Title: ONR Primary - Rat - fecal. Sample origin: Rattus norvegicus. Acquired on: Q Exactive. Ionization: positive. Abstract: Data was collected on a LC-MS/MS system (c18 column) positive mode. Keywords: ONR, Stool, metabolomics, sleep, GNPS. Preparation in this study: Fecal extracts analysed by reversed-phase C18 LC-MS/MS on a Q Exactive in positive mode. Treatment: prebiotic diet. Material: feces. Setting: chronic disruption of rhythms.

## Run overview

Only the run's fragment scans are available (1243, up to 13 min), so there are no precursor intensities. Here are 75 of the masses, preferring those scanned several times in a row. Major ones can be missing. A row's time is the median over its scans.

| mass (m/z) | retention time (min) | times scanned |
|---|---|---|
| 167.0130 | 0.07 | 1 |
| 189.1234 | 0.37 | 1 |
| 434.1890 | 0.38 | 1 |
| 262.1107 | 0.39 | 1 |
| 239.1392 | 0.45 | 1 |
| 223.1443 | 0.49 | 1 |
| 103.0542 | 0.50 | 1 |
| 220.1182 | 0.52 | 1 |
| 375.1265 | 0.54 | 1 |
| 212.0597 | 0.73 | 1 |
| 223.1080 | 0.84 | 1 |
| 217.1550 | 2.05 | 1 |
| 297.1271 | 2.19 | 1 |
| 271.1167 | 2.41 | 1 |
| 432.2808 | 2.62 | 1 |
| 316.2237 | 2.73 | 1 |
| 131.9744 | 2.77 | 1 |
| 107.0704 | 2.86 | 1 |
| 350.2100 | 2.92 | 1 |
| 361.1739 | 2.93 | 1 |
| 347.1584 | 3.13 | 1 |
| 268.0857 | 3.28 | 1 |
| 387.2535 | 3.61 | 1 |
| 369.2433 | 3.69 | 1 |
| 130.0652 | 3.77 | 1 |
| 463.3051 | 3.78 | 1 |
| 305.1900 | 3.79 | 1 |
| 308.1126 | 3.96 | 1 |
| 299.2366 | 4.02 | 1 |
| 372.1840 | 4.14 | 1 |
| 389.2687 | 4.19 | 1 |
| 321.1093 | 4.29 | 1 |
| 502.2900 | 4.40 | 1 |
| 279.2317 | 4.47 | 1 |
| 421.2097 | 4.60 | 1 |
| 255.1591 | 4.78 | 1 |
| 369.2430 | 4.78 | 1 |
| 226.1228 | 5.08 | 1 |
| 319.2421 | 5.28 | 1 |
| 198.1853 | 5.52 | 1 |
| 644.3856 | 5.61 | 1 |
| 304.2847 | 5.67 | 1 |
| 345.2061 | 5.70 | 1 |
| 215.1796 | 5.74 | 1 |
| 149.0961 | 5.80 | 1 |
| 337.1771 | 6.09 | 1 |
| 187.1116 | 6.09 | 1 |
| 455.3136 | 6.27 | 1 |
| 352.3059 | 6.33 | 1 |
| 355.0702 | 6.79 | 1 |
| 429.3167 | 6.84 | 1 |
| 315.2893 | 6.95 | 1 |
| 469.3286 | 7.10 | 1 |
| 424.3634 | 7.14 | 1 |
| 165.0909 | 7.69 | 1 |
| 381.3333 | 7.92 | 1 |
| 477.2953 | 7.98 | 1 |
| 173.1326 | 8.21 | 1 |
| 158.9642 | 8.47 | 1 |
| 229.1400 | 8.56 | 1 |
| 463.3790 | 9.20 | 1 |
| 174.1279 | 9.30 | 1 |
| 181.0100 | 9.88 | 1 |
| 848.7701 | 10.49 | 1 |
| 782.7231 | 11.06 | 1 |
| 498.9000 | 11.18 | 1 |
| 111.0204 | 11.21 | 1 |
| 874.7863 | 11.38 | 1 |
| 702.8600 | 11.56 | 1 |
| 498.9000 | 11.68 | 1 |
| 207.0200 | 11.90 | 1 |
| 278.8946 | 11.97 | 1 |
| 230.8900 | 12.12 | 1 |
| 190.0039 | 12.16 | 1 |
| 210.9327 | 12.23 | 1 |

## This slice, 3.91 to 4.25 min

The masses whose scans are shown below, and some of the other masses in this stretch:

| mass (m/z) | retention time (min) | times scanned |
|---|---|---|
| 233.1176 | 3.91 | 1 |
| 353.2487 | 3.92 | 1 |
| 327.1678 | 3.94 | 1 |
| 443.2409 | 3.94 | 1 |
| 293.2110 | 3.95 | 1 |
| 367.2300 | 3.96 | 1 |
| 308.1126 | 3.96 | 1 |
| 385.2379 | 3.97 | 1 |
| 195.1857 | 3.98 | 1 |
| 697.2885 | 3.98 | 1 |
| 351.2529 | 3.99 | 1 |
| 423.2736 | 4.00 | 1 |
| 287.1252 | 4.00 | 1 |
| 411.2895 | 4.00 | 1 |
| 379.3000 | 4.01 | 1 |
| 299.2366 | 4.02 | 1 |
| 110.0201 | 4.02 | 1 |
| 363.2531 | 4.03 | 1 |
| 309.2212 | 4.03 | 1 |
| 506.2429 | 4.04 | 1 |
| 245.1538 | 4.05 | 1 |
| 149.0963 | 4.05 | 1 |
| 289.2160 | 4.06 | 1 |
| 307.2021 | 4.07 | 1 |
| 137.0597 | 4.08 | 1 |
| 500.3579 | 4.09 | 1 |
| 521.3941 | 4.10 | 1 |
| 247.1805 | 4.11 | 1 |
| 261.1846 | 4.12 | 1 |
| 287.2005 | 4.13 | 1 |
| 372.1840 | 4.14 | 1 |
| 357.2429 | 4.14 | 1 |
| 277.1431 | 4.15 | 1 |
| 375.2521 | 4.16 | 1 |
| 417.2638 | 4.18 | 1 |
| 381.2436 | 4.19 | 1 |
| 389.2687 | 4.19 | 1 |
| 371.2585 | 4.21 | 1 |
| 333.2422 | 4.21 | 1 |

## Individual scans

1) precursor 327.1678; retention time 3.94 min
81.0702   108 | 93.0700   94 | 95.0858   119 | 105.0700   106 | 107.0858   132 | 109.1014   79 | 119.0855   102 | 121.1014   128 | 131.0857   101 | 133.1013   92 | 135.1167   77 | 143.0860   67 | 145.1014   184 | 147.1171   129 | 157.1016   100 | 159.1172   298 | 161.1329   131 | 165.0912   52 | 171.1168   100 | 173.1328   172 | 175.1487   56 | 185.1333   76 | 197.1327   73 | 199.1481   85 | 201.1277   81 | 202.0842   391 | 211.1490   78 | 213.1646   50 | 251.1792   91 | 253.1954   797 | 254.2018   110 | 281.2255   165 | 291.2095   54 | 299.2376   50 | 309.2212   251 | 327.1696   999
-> Tentative composition C17H24N2NaO3+. A better scan would help confirm this.
Fragment ions:
  81.0702: C6H9+
  93.0700: C7H9+
  95.0858: C7H11+
  105.0700: C8H9+
  107.0858: C8H11+
  109.1014: C8H13+
  119.0855: C9H11+
  121.1014: C9H13+
  131.0857: C10H11+
  133.1013: C10H13+
  135.1167: C10H15+
  143.0860: C11H11+
  145.1014: C11H13+
  147.1171: C11H15+
  157.1016: C12H13+
  159.1172: C12H15+
  161.1329: C12H17+
  165.0912: C10H13O2+
  171.1168: C13H15+
  173.1328: C13H17+
  175.1487: C13H19+
  185.1333: C14H17+
  197.1327: C15H17+
  199.1481: C15H19+
  201.1277: C14H17O+
  202.0842: C10H13NNaO2+
  211.1490: C16H19+
  213.1646: C16H21+
  327.1696: precursor

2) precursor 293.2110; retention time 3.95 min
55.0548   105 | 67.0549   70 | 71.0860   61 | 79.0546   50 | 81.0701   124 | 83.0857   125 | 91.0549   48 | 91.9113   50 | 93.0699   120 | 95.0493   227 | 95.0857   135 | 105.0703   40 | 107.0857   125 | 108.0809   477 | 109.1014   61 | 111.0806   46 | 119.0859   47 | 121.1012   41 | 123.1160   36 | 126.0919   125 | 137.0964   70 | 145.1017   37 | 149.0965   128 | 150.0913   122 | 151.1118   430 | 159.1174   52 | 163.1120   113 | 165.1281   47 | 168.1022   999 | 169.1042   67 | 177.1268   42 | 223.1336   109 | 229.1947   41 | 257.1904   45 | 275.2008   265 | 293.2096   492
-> Ion formula C18H29O3+; adduct and structure open.
Fragment ions:
  55.0548: C4H7+
  67.0549: C5H7+
  71.0860: C5H11+
  79.0546: C6H7+
  81.0701: C6H9+
  83.0857: C6H11+
  91.0549: C7H7+
  93.0699: C7H9+
  95.0493: C6H7O+
  95.0857: C7H11+
  107.0857: C8H11+
  109.1014: C8H13+
  111.0806: C7H11O+
  119.0859: C9H11+
  121.1012: C9H13+
  137.0964: C9H13O+
  149.0965: C10H13O+
  151.1118: C10H15O+
  159.1174: C12H15+
  163.1120: C11H15O+
  165.1281: C11H17O+
  177.1268: C12H17O+
  223.1336: C13H19O3+ (C5H10 lost)
  229.1947: C17H25+ (CH2O2 + H2O lost)
  257.1904: C18H25O+ (2 H2O lost)
  275.2008: C18H27O2+ (H2O lost)
  293.2096: precursor

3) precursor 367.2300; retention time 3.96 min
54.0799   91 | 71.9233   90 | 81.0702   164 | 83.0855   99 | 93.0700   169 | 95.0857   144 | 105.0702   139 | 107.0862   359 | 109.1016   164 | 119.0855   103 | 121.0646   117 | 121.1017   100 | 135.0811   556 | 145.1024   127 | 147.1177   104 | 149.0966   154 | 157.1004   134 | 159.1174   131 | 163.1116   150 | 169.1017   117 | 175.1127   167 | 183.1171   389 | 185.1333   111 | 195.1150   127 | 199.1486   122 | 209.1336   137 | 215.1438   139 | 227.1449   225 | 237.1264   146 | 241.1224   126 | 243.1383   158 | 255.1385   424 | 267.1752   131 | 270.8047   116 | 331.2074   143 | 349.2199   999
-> Mass differences fit H2O to 349.2199. Small ions: 159.1174 C12H15+, 149.0966 C10H13O+, 147.1177 C11H15+, 135.0811 C9H11O+, 121.1017 C9H13+, 119.0855 C9H11+, 109.1016 C8H13+, 107.0862 C8H11+, 105.0702 C8H9+, 95.0857 C7H11+, 93.0700 C7H9+, 83.0855 C6H11+, 81.0702 C6H9+.

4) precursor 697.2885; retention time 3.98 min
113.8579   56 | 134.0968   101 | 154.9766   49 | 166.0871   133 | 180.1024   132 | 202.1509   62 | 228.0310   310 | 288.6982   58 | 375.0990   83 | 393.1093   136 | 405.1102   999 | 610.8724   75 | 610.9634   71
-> Small ions: 166.0871 C9H12NO2+, 134.0968 C9H12N+.

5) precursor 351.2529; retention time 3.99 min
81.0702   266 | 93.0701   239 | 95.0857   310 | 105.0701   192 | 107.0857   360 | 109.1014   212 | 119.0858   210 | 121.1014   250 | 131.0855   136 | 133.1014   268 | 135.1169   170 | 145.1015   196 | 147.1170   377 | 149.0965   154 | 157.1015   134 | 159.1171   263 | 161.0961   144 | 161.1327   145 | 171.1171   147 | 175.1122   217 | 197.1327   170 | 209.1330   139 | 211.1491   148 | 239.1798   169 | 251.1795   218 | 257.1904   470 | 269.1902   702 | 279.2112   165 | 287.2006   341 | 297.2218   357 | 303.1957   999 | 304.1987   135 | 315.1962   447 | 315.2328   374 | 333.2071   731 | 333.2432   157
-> Tentative composition C21H35O4+.
Structure candidates for C21H34O4 [M+H]+, most likely first:
  3alpha,20alpha,21-Trihydroxy-5beta-pregnane-11-one, CC12CC(=O)C3C(CCC4CC(O)CCC43C)C1CCC2C(O)CO, p=13%
  Pregnanetriolone, CC(O)C1(O)CCC2C3CCC4CC(O)CCC4(C)C3C(=O)CC21C, p=6%
  not listed, p=81%
Fragment ions:
  81.0702: C6H9+
  93.0701: C7H9+
  95.0857: C7H11+
  105.0701: C8H9+
  107.0857: C8H11+
  109.1014: C8H13+
  119.0858: C9H11+
  121.1014: C9H13+
  131.0855: C10H11+
  133.1014: C10H13+
  135.1169: C10H15+
  145.1015: C11H13+
  147.1170: C11H15+
  149.0965: C10H13O+
  157.1015: C12H13+
  159.1171: C12H15+
  161.0961: C11H13O+
  161.1327: C12H17+
  171.1171: C13H15+
  175.1122: C12H15O+
  239.1798: C18H23+
  251.1795: C19H23+
  257.1904: C18H25O+
  269.1902: C19H25O+
  279.2112: C21H27+
  287.2006: C19H27O2+
  297.2218: C21H29O+ (3 H2O lost)
  303.1957: C19H27O3+
  315.2328: C21H31O2+ (2 H2O lost)
  333.2432: C21H33O3+ (H2O lost)

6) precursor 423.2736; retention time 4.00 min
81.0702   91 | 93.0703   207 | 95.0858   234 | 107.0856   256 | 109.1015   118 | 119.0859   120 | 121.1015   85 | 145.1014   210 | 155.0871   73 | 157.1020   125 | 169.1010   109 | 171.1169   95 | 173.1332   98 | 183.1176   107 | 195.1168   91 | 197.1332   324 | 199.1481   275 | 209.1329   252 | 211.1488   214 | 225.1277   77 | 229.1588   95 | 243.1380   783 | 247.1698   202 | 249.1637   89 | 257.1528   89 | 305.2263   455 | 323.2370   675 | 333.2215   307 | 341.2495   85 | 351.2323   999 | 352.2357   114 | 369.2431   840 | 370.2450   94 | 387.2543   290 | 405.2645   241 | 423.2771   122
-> Level 3: related to the [M+H]+ ion of 3a-7,12-diketo-cholanic-acid, CC(CCC(=O)O)C1CCC2C3C(=O)CC4CC(O)CCC4(C)C3CC(=O)C12C, with +H2O (+18.0106 Da). That gives C24H39O6+. Most simply water added: a hydrated form, or a less dehydrated ion of the same compound, position undetermined. Treat the relationship as a lead only.
Fragment ions:
  93.0703: C7H9+
  95.0858: C7H11+
  107.0856: C8H11+
  109.1015: C8H13+
  119.0859: C9H11+
  121.1015: C9H13+
  145.1014: C11H13+
  157.1020: C12H13+
  169.1010: C13H13+
  171.1169: C13H15+
  183.1176: C14H15+
  195.1168: C15H15+
  197.1332: C15H17+
  199.1481: C15H19+
  209.1329: C16H17+
  211.1488: C16H19+
  225.1277: C16H17O+
  229.1588: C16H21O+
  247.1698: C16H23O2+
  305.2263: C23H29+
  323.2370: C23H31O+
  333.2215: C24H29O+
  341.2495: C23H33O2+
  351.2323: C24H31O2+
  369.2431: C24H33O3+ (3 H2O lost)
  387.2543: C24H35O4+ (2 H2O lost)
  405.2645: C24H37O5+ (H2O lost)
  423.2771: precursor

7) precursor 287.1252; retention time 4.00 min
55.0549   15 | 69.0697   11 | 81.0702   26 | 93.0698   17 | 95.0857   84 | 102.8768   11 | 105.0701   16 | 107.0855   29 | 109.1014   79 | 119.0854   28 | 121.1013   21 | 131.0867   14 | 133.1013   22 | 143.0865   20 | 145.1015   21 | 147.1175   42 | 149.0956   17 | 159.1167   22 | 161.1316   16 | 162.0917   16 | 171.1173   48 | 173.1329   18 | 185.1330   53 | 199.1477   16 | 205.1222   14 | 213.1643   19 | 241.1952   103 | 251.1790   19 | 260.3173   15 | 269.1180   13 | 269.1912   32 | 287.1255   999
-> Likely formula C15H20O4 ([M+Na]+, ion C15H20NaO4+).
Fragment ions:
  55.0549: C4H7+
  69.0697: C5H9+
  81.0702: C6H9+
  93.0698: C7H9+
  95.0857: C7H11+
  105.0701: C8H9+
  107.0855: C8H11+
  109.1014: C8H13+
  119.0854: C9H11+
  121.1013: C9H13+
  131.0867: C10H11+
  133.1013: C10H13+
  143.0865: C11H11+
  145.1015: C11H13+
  147.1175: C11H15+
  149.0956: C10H13O+
  159.1167: C12H15+
  171.1173: C13H15+
  173.1329: C13H17+
  185.1330: C14H17+
  205.1222: C13H17O2+ (C2H3NaO2 lost)
  287.1255: precursor

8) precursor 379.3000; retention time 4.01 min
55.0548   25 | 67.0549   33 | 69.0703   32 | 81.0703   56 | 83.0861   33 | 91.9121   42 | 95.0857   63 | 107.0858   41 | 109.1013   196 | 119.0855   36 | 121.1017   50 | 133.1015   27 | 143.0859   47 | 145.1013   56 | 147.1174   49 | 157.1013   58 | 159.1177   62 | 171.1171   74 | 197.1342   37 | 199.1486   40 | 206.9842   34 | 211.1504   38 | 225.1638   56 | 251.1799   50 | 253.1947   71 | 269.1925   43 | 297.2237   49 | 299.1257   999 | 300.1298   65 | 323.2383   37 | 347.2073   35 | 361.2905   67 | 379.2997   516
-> Ion formula C27H39O+; adduct and structure open. Some main peaks are unassigned, so the spectrum may be mixed.

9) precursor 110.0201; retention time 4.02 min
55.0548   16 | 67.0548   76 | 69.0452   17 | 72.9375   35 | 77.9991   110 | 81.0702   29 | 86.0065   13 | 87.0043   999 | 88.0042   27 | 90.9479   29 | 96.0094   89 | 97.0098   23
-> Reads as inorganic or metal-containing ion. A better scan would help confirm this.

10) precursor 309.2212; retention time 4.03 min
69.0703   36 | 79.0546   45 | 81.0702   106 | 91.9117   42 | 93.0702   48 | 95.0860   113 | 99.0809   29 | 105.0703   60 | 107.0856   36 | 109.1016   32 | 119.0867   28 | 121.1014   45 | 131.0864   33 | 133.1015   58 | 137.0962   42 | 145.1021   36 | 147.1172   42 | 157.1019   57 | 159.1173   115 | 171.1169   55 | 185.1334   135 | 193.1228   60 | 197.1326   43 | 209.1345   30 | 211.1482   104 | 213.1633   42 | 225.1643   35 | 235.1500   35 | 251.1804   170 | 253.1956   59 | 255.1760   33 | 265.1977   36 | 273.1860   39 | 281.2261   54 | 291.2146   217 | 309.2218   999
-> Tentative composition C22H29O+.
Fragment ions:
  69.0703: C5H9+
  79.0546: C6H7+
  81.0702: C6H9+
  93.0702: C7H9+
  95.0860: C7H11+
  99.0809: C6H11O+
  105.0703: C8H9+
  107.0856: C8H11+
  109.1016: C8H13+
  119.0867: C9H11+
  121.1014: C9H13+
  131.0864: C10H11+
  133.1015: C10H13+
  137.0962: C9H13O+
  145.1021: C11H13+
  147.1172: C11H15+
  157.1019: C12H13+
  159.1173: C12H15+
  171.1169: C13H15+
  185.1334: C14H17+
  197.1326: C15H17+
  211.1482: C16H19+ (C6H10O lost)
  213.1633: C16H21+ (C6H8O lost)
  225.1643: C17H21+ (C5H8O lost)
  251.1804: C19H23+ (C3H6O lost)
  253.1956: C19H25+ (C3H4O lost)
  255.1760: C18H23O+ (C4H6 lost)
  281.2261: C21H29+ (CO lost)
  309.2218: precursor

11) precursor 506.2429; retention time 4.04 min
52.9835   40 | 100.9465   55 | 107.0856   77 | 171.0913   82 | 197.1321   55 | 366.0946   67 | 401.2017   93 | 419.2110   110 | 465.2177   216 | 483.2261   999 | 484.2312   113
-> Small ions: 171.0913 C11H11N2+, 107.0856 C8H11+.

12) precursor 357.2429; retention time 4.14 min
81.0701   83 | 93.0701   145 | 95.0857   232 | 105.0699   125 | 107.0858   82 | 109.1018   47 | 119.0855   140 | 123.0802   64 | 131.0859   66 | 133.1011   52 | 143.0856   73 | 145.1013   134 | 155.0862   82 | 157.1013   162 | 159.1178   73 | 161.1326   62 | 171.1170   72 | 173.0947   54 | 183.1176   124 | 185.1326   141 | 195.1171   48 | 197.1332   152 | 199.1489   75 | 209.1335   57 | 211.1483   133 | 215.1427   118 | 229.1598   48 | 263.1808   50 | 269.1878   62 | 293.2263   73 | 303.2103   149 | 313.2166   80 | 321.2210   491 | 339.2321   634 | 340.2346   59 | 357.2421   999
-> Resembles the [M+H-H2O]+ spectrum of Gitoxigenin (CC12CCC(O)CC1CCC1C2CCC2(C)C(C3=CC(=O)OC3)C(O)CC12O, m/z 373.2373); the precursor differs by -O. That gives C23H33O3+. The formula is firmer than the structure.
Fragment ions:
  81.0701: C6H9+
  93.0701: C7H9+
  95.0857: C7H11+
  105.0699: C8H9+
  107.0858: C8H11+
  109.1018: C8H13+
  119.0855: C9H11+
  123.0802: C8H11O+
  131.0859: C10H11+
  133.1011: C10H13+
  143.0856: C11H11+
  145.1013: C11H13+
  155.0862: C12H11+
  157.1013: C12H13+
  159.1178: C12H15+
  161.1326: C12H17+
  171.1170: C13H15+
  183.1176: C14H15+
  185.1326: C14H17+
  195.1171: C15H15+
  197.1332: C15H17+
  199.1489: C15H19+
  209.1335: C16H17+
  211.1483: C16H19+
  293.2263: C22H29+ (CH2O2 + H2O lost)
  303.2103: C23H27+ (3 H2O lost)
  321.2210: C23H29O+ (2 H2O lost)
  339.2321: C23H31O2+ (H2O lost)
  357.2421: precursor

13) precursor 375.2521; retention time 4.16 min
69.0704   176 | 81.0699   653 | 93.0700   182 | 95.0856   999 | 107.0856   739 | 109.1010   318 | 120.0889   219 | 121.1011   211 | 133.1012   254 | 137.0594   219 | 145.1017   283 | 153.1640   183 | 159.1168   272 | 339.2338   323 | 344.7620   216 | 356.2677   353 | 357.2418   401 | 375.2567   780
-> Ion formula C23H35O4+; adduct and structure open. Class: Steroids and steroid derivatives.
Fragment ions:
  69.0704: C5H9+
  81.0699: C6H9+
  93.0700: C7H9+
  95.0856: C7H11+
  107.0856: C8H11+
  109.1010: C8H13+
  121.1011: C9H13+
  133.1012: C10H13+
  137.0594: C8H9O2+
  145.1017: C11H13+
  153.1640: C11H21+
  159.1168: C12H15+
  339.2338: C23H31O2+ (2 H2O lost)
  357.2418: C23H33O3+ (H2O lost)
  375.2567: precursor

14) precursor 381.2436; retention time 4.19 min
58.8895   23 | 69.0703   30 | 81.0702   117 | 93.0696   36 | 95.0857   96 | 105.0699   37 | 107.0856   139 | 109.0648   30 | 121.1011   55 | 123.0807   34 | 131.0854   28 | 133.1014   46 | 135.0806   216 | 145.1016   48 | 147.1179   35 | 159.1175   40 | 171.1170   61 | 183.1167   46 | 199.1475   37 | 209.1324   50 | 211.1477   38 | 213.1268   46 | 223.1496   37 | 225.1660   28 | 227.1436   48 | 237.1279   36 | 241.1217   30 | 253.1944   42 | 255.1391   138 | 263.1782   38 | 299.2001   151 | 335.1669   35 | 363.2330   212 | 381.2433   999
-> Tentative composition C25H33O3+.
Fragment ions:
  69.0703: C5H9+
  81.0702: C6H9+
  93.0696: C7H9+
  95.0857: C7H11+
  105.0699: C8H9+
  107.0856: C8H11+
  109.0648: C7H9O+
  121.1011: C9H13+
  123.0807: C8H11O+
  131.0854: C10H11+
  133.1014: C10H13+
  135.0806: C9H11O+
  145.1016: C11H13+
  147.1179: C11H15+
  159.1175: C12H15+
  171.1170: C13H15+
  183.1167: C14H15+
  199.1475: C15H19+
  209.1324: C16H17+
  211.1477: C16H19+
  213.1268: C15H17O+
  223.1496: C17H19+
  227.1436: C16H19O+
  237.1279: C17H17O+
  241.1217: C16H17O2+
  253.1944: C19H25+
  255.1391: C17H19O2+
  299.2001: C20H27O2+ (C5H6O lost)
  363.2330: C25H31O2+ (H2O lost)
  381.2433: precursor

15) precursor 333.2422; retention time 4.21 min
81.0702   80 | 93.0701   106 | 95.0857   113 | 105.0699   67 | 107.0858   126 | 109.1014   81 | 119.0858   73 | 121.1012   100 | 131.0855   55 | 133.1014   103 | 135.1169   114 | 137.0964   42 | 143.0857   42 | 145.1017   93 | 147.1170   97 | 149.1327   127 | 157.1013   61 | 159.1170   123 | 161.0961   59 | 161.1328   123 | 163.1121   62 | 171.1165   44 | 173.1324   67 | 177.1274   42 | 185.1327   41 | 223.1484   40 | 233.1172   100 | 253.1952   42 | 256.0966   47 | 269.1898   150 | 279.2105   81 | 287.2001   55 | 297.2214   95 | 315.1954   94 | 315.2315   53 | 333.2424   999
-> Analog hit: FA 20:5 ethyl ester | [M+H]+ | delta +1.9793 | +O -CH2. Formula C21H32O3, [M+H]+. Treat the relationship as a lead only.
Fragment ions:
  81.0702: C6H9+
  93.0701: C7H9+
  95.0857: C7H11+
  105.0699: C8H9+
  107.0858: C8H11+
  109.1014: C8H13+
  119.0858: C9H11+
  121.1012: C9H13+
  131.0855: C10H11+
  133.1014: C10H13+
  135.1169: C10H15+
  137.0964: C9H13O+
  145.1017: C11H13+
  147.1170: C11H15+
  149.1327: C11H17+
  159.1170: C12H15+
  161.0961: C11H13O+
  161.1328: C12H17+
  163.1121: C11H15O+
  171.1165: C13H15+
  173.1324: C13H17+
  177.1274: C12H17O+
  185.1327: C14H17+
  269.1898: C19H25O+
  287.2001: C19H27O2+ (C2H6O lost)
  333.2424: precursor

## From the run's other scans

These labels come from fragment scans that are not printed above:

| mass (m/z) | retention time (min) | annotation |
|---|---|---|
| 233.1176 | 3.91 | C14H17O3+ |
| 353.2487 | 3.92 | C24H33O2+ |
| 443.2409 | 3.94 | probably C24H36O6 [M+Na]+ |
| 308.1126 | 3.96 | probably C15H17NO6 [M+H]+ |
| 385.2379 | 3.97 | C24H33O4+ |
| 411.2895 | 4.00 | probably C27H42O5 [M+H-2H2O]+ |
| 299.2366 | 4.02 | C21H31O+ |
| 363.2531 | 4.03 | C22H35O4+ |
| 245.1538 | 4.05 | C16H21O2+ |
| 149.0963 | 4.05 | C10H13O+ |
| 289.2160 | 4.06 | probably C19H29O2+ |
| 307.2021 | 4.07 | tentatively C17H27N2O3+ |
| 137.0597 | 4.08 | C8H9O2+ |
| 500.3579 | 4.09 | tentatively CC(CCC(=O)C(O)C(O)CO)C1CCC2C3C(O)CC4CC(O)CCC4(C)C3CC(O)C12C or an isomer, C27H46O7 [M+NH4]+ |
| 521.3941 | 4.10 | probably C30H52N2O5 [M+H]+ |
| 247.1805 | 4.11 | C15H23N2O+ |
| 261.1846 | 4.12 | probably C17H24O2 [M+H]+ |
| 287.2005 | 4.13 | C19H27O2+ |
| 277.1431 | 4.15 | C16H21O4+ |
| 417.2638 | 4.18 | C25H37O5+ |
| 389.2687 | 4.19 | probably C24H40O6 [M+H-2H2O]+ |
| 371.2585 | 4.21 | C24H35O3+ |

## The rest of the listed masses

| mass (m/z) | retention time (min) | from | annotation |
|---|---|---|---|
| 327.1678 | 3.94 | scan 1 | tentatively C17H24N2NaO3+ |
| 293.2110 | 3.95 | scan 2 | C18H29O3+ |
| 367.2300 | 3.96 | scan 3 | no label |
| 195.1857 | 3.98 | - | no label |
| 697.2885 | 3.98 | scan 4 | no label |
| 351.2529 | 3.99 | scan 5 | tentatively C21H35O4+ |
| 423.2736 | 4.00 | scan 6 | C24H39O6+ |
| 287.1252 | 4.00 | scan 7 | probably C15H20O4 [M+Na]+ |
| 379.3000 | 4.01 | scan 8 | probably C27H39O+ (the spectrum may be mixed) |
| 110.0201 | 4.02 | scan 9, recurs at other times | probably an inorganic or metal-containing ion (perhaps background, or a peak's tail) |
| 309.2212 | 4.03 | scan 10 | tentatively C22H29O+ |
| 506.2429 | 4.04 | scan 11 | no label |
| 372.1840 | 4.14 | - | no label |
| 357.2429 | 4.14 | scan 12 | C23H33O3+ |
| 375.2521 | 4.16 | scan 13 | C23H35O4+ |
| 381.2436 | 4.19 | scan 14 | tentatively C25H33O3+ |
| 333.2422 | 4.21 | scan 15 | probably C21H32O3 [M+H]+ |